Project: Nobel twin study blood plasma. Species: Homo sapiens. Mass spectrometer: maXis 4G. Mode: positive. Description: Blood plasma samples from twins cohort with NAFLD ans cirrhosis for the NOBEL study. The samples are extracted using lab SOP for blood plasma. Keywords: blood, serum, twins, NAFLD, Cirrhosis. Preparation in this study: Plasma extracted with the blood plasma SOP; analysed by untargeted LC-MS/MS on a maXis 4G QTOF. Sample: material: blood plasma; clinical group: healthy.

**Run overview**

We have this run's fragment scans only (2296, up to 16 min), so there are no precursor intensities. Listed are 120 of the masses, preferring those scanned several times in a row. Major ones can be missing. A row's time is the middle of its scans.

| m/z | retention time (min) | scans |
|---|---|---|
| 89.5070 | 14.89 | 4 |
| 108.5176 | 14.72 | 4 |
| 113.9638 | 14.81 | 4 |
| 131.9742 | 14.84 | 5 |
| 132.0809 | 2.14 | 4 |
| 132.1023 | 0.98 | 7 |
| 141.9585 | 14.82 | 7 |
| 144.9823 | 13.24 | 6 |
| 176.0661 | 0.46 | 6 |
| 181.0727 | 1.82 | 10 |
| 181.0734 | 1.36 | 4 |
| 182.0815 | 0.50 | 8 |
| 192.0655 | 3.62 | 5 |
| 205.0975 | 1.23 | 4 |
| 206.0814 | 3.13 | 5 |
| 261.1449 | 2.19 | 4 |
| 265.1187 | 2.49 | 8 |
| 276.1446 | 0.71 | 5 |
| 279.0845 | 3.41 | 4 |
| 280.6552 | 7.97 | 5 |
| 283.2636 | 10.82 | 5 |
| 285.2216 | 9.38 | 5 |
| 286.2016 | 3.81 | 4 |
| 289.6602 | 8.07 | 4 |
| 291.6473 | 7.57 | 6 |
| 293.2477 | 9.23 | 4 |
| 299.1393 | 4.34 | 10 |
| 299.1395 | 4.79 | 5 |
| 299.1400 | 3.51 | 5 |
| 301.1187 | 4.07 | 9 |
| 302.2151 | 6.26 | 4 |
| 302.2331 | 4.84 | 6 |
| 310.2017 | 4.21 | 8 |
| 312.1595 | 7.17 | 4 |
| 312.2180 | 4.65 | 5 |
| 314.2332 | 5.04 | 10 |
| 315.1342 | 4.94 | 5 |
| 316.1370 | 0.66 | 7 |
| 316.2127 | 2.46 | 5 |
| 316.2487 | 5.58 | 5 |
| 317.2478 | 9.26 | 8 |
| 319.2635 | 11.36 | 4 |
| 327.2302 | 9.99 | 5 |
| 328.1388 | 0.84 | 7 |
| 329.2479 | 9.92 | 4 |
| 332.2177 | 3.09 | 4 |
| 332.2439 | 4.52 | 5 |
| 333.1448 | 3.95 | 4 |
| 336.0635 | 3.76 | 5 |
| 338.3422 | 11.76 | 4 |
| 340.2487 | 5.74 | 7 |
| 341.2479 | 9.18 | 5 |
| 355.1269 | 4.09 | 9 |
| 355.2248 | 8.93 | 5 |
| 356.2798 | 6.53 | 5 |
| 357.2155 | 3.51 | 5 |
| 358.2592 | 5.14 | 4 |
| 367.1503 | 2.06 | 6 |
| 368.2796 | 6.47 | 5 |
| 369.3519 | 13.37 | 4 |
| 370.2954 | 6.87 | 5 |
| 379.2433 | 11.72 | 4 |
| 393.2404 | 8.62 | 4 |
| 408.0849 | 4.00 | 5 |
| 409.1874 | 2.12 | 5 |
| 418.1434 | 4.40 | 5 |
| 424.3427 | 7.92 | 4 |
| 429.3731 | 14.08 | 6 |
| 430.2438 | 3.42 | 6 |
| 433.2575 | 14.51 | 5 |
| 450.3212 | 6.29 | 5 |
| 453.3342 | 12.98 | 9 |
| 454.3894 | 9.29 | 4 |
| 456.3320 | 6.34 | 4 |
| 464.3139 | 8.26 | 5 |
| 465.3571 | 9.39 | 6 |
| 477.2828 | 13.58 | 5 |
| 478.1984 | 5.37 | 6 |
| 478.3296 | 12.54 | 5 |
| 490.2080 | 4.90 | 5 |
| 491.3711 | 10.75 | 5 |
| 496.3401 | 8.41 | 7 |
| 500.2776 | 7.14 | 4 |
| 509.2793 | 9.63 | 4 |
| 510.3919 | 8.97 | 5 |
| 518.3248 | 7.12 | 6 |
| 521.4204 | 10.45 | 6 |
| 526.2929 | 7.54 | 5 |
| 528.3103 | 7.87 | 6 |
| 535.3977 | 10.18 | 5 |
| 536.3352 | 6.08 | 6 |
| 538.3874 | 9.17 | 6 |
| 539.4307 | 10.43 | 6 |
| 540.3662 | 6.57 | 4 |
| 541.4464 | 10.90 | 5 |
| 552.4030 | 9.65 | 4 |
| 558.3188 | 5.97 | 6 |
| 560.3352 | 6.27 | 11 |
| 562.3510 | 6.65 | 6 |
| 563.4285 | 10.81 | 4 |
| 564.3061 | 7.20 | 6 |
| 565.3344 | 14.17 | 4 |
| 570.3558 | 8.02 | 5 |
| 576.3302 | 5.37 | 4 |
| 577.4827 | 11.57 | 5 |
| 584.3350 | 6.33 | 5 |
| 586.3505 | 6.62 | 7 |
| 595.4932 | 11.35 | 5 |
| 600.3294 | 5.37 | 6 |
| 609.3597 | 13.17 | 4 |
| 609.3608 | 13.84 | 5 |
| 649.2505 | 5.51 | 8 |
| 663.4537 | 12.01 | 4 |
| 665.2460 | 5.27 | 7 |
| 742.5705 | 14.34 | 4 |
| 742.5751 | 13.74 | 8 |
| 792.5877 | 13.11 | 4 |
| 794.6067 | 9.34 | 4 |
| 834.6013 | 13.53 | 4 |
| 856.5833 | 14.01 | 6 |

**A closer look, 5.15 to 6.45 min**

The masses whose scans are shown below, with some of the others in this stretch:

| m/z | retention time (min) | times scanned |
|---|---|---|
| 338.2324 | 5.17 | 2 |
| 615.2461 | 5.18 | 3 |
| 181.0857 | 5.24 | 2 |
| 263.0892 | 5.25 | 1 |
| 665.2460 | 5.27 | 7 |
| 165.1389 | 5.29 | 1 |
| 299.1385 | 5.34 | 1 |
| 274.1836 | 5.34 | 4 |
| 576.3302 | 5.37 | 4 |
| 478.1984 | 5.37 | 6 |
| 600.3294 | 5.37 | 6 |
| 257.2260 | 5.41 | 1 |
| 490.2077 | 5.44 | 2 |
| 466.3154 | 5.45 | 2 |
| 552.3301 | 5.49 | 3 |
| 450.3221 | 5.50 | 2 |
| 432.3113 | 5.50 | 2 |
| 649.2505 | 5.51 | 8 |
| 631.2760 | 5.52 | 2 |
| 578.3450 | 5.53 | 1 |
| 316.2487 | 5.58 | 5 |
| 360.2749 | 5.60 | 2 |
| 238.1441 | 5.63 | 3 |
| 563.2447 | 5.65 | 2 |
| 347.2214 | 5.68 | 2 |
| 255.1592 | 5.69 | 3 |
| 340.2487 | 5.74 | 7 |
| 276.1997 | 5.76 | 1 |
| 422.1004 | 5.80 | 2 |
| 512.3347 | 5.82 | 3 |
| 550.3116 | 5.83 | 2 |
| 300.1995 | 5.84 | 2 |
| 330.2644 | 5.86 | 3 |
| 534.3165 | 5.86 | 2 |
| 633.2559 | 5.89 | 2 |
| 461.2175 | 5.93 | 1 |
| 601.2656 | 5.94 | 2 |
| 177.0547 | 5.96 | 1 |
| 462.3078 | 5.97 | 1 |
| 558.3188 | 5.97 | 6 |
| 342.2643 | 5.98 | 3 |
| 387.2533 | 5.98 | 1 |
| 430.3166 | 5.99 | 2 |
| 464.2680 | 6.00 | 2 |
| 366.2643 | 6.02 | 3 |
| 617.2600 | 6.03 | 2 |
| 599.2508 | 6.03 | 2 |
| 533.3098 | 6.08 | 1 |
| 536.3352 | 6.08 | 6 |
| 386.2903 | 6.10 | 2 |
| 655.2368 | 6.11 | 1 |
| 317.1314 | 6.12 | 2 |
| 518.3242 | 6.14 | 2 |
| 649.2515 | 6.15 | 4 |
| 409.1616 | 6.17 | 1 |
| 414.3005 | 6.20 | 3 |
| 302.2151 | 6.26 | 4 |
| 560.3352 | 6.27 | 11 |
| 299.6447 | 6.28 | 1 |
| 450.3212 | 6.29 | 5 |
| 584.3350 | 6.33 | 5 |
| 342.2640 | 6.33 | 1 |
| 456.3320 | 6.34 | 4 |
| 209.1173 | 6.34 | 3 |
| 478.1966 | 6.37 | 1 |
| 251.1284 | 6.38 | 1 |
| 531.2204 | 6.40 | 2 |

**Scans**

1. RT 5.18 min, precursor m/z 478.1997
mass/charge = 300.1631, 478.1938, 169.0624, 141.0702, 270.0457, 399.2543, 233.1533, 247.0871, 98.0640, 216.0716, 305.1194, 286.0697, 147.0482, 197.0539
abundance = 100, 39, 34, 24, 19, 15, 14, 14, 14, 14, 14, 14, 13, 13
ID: Fragments with one fitting formula: 141.0702 C11H9+.

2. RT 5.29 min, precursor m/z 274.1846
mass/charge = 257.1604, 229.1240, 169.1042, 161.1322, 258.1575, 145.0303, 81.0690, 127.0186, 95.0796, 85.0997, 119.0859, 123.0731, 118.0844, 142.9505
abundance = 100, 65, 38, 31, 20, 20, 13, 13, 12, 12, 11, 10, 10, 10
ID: Not annotated.

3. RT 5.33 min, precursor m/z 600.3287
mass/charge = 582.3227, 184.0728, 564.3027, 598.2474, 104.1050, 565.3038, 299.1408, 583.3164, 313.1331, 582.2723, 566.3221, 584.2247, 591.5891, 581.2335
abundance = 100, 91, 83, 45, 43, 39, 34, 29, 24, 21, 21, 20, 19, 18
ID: Best ion formula, uncertain: C30H51NO9P+.

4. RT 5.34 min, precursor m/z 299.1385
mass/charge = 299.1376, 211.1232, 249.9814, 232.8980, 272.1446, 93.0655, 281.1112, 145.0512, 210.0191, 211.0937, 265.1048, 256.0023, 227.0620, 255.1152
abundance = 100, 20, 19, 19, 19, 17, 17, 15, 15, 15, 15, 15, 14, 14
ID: Best ion formula, uncertain: C17H19N2O3+. This scan alone may not settle the call. Much of the strong signal is not assigned to this ion.

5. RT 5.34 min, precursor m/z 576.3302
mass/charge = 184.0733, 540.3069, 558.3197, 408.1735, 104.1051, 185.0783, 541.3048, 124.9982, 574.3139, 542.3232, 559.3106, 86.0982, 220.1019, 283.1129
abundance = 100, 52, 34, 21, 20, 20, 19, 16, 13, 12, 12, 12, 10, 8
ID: Neutral losses: H2O to 558.3197. Tentatively the lipid LPC 20:4;O2 (C28H50NO9P, [M+H]+). (p = 0.66)

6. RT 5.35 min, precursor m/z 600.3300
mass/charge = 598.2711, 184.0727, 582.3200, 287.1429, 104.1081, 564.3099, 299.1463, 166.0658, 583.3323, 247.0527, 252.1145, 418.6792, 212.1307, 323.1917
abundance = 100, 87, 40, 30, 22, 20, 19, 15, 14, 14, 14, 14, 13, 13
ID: Neutral losses: H2O to 582.3200, 2 H2O to 564.3099. Best ion formula, uncertain: C30H51NO9P+.

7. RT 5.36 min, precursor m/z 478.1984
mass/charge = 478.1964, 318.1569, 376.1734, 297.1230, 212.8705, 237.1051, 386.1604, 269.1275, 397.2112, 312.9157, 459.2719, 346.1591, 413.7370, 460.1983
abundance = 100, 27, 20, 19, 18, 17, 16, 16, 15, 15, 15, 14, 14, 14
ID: Best ion formula, uncertain: C26H28N3O6+. This scan alone may not settle the call.

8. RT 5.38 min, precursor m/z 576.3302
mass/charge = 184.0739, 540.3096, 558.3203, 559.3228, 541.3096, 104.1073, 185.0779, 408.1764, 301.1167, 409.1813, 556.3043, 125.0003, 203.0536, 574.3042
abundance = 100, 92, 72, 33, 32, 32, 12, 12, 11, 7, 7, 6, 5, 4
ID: Neutral losses: H2O to 558.3203, 2 H2O to 540.3096. Assigned product ions: 558.3203 C28H49NO8P+, 540.3096 C28H47NO7P+, 184.0739 C5H15NO4P+. Tentatively the lipid LPC 20:4;O2 (C28H50NO9P, [M+H]+). (p = 0.70)

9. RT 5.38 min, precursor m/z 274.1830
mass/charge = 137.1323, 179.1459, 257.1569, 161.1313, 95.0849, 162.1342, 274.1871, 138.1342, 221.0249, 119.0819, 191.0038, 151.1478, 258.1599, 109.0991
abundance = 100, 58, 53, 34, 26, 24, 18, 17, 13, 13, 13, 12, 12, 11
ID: Neutral losses: NH3 to 257.1569. Best ion formula, uncertain: C14H28NO2S+. This scan alone may not settle the call.

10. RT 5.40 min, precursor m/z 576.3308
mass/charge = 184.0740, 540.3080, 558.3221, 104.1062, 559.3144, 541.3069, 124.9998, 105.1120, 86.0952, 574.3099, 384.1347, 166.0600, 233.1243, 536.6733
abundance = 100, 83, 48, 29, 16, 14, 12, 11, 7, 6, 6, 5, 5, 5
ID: Ion C28H51NO9P+, likely [M+H]+ of C28H50NO9P; structure open. This scan alone may not settle the call. (p = 0.72)

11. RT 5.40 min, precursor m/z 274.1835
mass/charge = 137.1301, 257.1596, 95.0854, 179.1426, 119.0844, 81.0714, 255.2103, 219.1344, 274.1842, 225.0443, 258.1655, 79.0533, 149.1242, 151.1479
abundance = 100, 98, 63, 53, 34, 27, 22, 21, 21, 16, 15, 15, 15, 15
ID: Best ion formula, uncertain: C14H28NO2S+. This scan alone may not settle the call.

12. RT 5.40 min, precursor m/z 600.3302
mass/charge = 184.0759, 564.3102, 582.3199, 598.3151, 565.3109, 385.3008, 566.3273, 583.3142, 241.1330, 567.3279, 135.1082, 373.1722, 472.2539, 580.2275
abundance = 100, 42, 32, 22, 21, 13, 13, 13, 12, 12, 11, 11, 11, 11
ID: Neutral losses: H2O to 582.3199, 2 H2O to 564.3102. Tentatively the lipid PC 22:5;O (C30H50NO9P, [M+H]+). (p = 0.56)

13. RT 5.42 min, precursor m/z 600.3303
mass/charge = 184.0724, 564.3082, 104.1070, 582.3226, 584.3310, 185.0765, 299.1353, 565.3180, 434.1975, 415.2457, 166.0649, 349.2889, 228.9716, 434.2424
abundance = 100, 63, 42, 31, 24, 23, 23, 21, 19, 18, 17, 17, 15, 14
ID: Neutral losses: 2 H2O to 564.3082. Best ion formula, uncertain: C30H51NO9P+. (p = 0.87)

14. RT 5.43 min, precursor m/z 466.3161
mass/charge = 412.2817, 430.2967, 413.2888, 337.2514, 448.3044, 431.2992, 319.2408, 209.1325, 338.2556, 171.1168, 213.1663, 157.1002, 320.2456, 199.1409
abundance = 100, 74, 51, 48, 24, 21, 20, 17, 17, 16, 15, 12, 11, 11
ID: Likely glycocholic acid, CC(CCC(=O)NCC(=O)O)C1CCC2C3C(O)CC4CC(O)CCC4(C)C3CC(O)C12C (C26H43NO6, [M+H]+). (p = 0.88).
Candidates for C26H43NO6 [M+H]+, with the chance of each: glycocholic acid, CC(CCC(=O)NCC(=O)O)C1CCC2C3C(O)CC4CC(O)CCC4(C)C3CC(O)C12C, p=0.88; not listed, p=0.12

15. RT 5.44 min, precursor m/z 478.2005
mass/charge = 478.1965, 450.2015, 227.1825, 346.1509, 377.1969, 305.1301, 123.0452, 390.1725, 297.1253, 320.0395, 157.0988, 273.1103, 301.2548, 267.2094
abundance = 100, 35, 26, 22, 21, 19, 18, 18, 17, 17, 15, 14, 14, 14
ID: No confident match or formula.

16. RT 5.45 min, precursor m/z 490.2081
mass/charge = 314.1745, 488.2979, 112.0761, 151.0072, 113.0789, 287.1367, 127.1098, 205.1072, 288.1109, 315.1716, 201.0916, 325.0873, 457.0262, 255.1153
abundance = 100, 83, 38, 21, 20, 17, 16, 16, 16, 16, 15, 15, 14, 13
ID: Best ion formula, uncertain: C25H32NO9+. This scan alone may not settle the call.

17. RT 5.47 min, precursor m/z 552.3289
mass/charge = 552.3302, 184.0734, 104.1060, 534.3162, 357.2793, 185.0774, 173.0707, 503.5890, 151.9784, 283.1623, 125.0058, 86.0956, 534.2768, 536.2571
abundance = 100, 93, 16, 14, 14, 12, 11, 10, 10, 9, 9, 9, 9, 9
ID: Assigned product ions: 357.2793 C24H37O2+, 184.0734 C5H15NO4P+, 86.0956 C5H12N+. Best ion formula, uncertain: C26H51NO9P+. (p = 0.87)

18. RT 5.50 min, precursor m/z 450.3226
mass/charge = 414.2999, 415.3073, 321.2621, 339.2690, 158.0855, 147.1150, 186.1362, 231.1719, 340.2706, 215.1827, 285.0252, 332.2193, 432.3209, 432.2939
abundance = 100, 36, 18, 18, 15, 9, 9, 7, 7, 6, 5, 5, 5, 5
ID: [M+H]+ of C26H43NO5; probably glycodeoxycholic acid, CC(CCC(=O)NCC(=O)O)C1CCC2C3CCC4CC(O)CCC4(C)C3CC(O)C12C or a near isomer. (p = 0.83).
Candidates for C26H43NO5 [M+H]+, with the chance of each: glycodeoxycholic acid, CC(CCC(=O)NCC(=O)O)C1CCC2C3CCC4CC(O)CCC4(C)C3CC(O)C12C, p=0.36; not listed, p=0.64

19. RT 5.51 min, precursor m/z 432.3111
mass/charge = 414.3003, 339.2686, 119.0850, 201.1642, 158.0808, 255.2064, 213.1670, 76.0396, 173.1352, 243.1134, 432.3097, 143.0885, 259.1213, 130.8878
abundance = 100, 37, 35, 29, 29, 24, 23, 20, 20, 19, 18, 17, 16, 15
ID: Neutral losses: H2O to 414.3003. The ion is C26H42NO4+.

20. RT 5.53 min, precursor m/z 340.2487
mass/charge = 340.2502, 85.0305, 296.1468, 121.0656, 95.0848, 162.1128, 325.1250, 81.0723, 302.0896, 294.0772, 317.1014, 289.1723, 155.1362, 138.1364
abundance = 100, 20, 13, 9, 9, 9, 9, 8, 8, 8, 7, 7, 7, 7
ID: Best ion formula, uncertain: C19H34NO4+.

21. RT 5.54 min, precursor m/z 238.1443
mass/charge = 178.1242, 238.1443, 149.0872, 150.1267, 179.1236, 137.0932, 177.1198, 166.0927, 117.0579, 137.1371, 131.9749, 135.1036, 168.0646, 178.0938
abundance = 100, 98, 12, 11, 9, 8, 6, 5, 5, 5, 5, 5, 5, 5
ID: Neutral losses: C2H4O2 to 178.1242. The ion is C13H20NO3+. This scan alone may not settle the call.

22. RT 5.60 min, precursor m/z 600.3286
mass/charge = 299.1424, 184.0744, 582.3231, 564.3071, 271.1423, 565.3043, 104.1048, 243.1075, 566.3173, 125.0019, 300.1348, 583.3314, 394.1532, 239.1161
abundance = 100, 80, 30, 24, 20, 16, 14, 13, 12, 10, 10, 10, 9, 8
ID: Neutral losses: 2 H2O to 564.3071. Tentatively the lipid PC 22:5;O (C30H50NO9P, [M+H]+). This scan alone may not settle the call. (p = 0.54)

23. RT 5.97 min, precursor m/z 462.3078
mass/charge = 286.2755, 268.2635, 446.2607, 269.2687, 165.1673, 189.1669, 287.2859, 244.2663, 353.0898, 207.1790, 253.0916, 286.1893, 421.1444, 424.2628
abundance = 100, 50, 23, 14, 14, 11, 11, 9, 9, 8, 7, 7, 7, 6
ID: Neutral losses: C6H8O6 to 286.2755.

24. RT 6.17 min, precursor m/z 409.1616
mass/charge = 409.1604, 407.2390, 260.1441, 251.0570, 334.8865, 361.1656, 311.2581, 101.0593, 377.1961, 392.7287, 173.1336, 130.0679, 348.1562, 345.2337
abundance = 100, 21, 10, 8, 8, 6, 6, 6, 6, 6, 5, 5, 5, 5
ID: Best ion formula, uncertain: C22H26NaO6+. This scan alone may not settle the call.

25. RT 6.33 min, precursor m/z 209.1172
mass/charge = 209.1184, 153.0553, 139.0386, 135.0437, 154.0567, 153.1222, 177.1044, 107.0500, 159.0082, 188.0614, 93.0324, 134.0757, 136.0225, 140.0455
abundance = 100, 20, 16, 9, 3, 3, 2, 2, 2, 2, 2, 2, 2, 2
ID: Neutral losses: C4H8 to 153.0553. The ion is C12H17O3+. This scan alone may not settle the call. (p = 0.98).
Candidates for C12H16O3 [M+H]+, with the chance of each: 1-(2,4-dihydroxyphenyl)-3-methylpentan-1-one, CCC(C)CC(=O)c1ccc(O)cc1O, p=0.19; 1-(2,4-dihydroxyphenyl)-3,3-dimethylbutan-1-one, CC(C)(C)CC(=O)c1ccc(O)cc1O, p=0.03; not listed, p=0.78

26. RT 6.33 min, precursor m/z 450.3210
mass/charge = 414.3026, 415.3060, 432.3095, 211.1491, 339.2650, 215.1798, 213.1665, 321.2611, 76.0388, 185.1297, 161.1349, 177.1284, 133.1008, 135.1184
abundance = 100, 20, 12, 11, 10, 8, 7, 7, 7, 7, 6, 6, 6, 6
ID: Neutral losses: H2O to 432.3095. The ion is C26H44NO5+. This scan alone may not settle the call.

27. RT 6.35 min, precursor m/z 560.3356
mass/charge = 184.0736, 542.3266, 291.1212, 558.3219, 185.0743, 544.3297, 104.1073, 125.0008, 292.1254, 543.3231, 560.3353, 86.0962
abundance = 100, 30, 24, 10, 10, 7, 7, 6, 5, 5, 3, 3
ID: Neutral losses: H2O to 542.3266. Probably LPC 20:4;O, C28H50NO8P, as [M+H]+. (p = 0.87)

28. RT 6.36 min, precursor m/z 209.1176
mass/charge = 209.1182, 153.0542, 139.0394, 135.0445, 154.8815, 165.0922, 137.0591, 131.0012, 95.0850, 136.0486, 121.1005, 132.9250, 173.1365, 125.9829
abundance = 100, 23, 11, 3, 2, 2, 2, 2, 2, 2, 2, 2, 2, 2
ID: Neutral losses: C4H8 to 153.0542. Ion C12H17O3+, likely [M+H]+ of C12H16O3; structure open. This scan alone may not settle the call. (p = 0.76).
Candidates for C12H16O3 [M+H]+, with the chance of each: Primin, CCCCCC1=CC(=O)C=C(OC)C1=O, p=0.12; 2,4,4-trimethyl-2,3-dihydrochromene-6,7-diol, CC1CC(C)(C)c2cc(O)c(O)cc2O1, p=0.03; not listed, p=0.85

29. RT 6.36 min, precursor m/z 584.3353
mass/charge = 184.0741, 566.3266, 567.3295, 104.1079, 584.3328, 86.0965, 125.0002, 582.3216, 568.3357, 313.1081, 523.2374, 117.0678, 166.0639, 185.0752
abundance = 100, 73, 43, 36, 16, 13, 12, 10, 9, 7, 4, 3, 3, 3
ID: Ion C30H51NO8P+, likely [M+H]+ of C30H50NO8P; structure open. (p = 0.93)

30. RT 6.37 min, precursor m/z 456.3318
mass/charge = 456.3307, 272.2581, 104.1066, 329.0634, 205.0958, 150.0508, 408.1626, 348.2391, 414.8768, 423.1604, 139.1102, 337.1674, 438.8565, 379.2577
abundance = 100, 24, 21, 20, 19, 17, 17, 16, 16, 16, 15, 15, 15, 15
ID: Best ion formula, uncertain: C25H46NO6+. Much of the strong signal is not assigned to this ion.

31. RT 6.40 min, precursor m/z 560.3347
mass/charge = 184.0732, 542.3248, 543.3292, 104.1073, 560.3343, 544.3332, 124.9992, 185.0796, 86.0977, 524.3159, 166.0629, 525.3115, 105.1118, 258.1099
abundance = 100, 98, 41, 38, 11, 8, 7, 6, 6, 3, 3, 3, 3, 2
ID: Neutral losses: H2O to 542.3248. Probably LPC 20:4;O, C28H50NO8P, as [M+H]+. (p = 0.81)

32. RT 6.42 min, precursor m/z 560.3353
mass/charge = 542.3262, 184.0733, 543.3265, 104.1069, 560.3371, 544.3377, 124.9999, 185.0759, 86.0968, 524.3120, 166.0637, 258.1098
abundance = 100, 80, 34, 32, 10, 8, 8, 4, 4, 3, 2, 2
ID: Neutral losses: H2O to 542.3262. Assigned ions: 542.3262 C28H49NO7P+, 184.0733 C5H15NO4P+, 124.9999 C2H6O4P+, 104.1069 C5H14NO+. Probably LPC 20:4;O, C28H50NO8P, as [M+H]+. (p = 0.81)

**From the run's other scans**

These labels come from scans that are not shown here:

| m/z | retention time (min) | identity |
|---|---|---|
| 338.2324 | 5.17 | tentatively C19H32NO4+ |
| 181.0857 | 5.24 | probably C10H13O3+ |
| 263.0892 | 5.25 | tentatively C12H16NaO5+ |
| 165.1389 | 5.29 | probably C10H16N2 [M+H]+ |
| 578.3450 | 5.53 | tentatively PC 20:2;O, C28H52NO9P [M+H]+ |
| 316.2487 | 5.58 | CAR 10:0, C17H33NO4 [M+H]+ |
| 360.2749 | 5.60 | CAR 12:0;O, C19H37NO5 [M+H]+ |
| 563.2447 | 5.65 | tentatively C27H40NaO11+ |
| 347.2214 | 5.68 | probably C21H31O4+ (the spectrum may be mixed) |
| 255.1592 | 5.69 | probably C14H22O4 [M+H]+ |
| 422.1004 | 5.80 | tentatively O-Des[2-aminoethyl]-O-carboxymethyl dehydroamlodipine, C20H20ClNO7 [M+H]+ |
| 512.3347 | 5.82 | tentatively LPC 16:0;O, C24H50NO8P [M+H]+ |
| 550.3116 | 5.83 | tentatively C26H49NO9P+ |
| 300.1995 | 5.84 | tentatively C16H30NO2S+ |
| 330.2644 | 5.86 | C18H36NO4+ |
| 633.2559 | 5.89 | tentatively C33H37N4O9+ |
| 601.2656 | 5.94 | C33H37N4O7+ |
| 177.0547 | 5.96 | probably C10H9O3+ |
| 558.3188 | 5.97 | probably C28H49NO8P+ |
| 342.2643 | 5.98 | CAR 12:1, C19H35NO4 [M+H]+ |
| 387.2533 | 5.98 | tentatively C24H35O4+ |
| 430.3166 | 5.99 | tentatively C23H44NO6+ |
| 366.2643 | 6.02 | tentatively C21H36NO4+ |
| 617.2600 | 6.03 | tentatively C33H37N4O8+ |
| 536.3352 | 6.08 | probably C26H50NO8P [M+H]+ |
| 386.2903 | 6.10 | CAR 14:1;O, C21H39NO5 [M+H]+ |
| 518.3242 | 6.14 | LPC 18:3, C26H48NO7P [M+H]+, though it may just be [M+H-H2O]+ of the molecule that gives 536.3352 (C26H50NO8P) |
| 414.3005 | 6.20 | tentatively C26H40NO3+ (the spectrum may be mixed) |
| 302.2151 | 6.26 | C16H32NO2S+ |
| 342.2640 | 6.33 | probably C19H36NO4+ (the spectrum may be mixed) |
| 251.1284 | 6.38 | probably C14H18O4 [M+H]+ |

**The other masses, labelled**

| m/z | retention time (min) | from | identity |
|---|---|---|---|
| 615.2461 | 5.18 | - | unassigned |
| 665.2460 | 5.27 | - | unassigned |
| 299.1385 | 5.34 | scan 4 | tentatively C17H19N2O3+ (the spectrum may be mixed) |
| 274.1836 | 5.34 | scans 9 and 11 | tentatively C14H28NO2S+ |
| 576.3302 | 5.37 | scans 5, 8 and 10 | tentatively LPC 20:4;O2, C28H50NO9P [M+H]+ |
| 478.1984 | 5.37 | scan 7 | tentatively C26H28N3O6+ |
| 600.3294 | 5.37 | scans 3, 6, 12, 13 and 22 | tentatively PC 22:5;O, C30H50NO9P [M+H]+ |
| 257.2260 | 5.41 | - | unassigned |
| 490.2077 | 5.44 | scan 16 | tentatively C25H32NO9+ |
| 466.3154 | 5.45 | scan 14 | likely glycocholic acid, C26H43NO6 [M+H]+ |
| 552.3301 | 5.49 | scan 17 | tentatively C26H51NO9P+ |
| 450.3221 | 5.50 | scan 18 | likely glycodeoxycholic acid or an isomer, C26H43NO5 [M+H]+ |
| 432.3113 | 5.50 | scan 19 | probably C26H42NO4+ |
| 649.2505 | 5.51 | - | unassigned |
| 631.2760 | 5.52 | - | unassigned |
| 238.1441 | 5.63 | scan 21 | probably C13H20NO3+ |
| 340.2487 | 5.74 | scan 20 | tentatively C19H34NO4+ |
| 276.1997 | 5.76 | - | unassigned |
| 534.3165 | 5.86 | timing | probably [M+Na]+ of the molecule that gives 512.3347 (tentatively LPC 16:0;O) |
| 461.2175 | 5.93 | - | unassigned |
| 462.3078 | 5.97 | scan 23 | unassigned |
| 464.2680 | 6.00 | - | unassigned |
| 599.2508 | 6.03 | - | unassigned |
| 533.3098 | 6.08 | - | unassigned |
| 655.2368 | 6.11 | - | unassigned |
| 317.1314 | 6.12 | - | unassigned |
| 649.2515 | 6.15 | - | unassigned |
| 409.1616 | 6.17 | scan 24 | tentatively C22H26NaO6+ |
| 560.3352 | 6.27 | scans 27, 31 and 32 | likely LPC 20:4;O, C28H50NO8P [M+H]+ |
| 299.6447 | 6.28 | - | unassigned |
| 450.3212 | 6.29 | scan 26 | probably C26H44NO5+ |
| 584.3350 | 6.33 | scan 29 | probably C30H50NO8P [M+H]+ |
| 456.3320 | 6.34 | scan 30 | tentatively C25H46NO6+ (the spectrum may be mixed) |
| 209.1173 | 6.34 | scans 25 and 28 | probably C12H16O3 [M+H]+ |
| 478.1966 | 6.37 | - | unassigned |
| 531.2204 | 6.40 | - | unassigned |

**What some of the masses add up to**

- At 5.82 min, 2 masses probably come from one molecule, tentatively LPC 16:0;O (C24H50NO8P): 512.3347 [M+H]+ and 534.3165 [M+Na]+.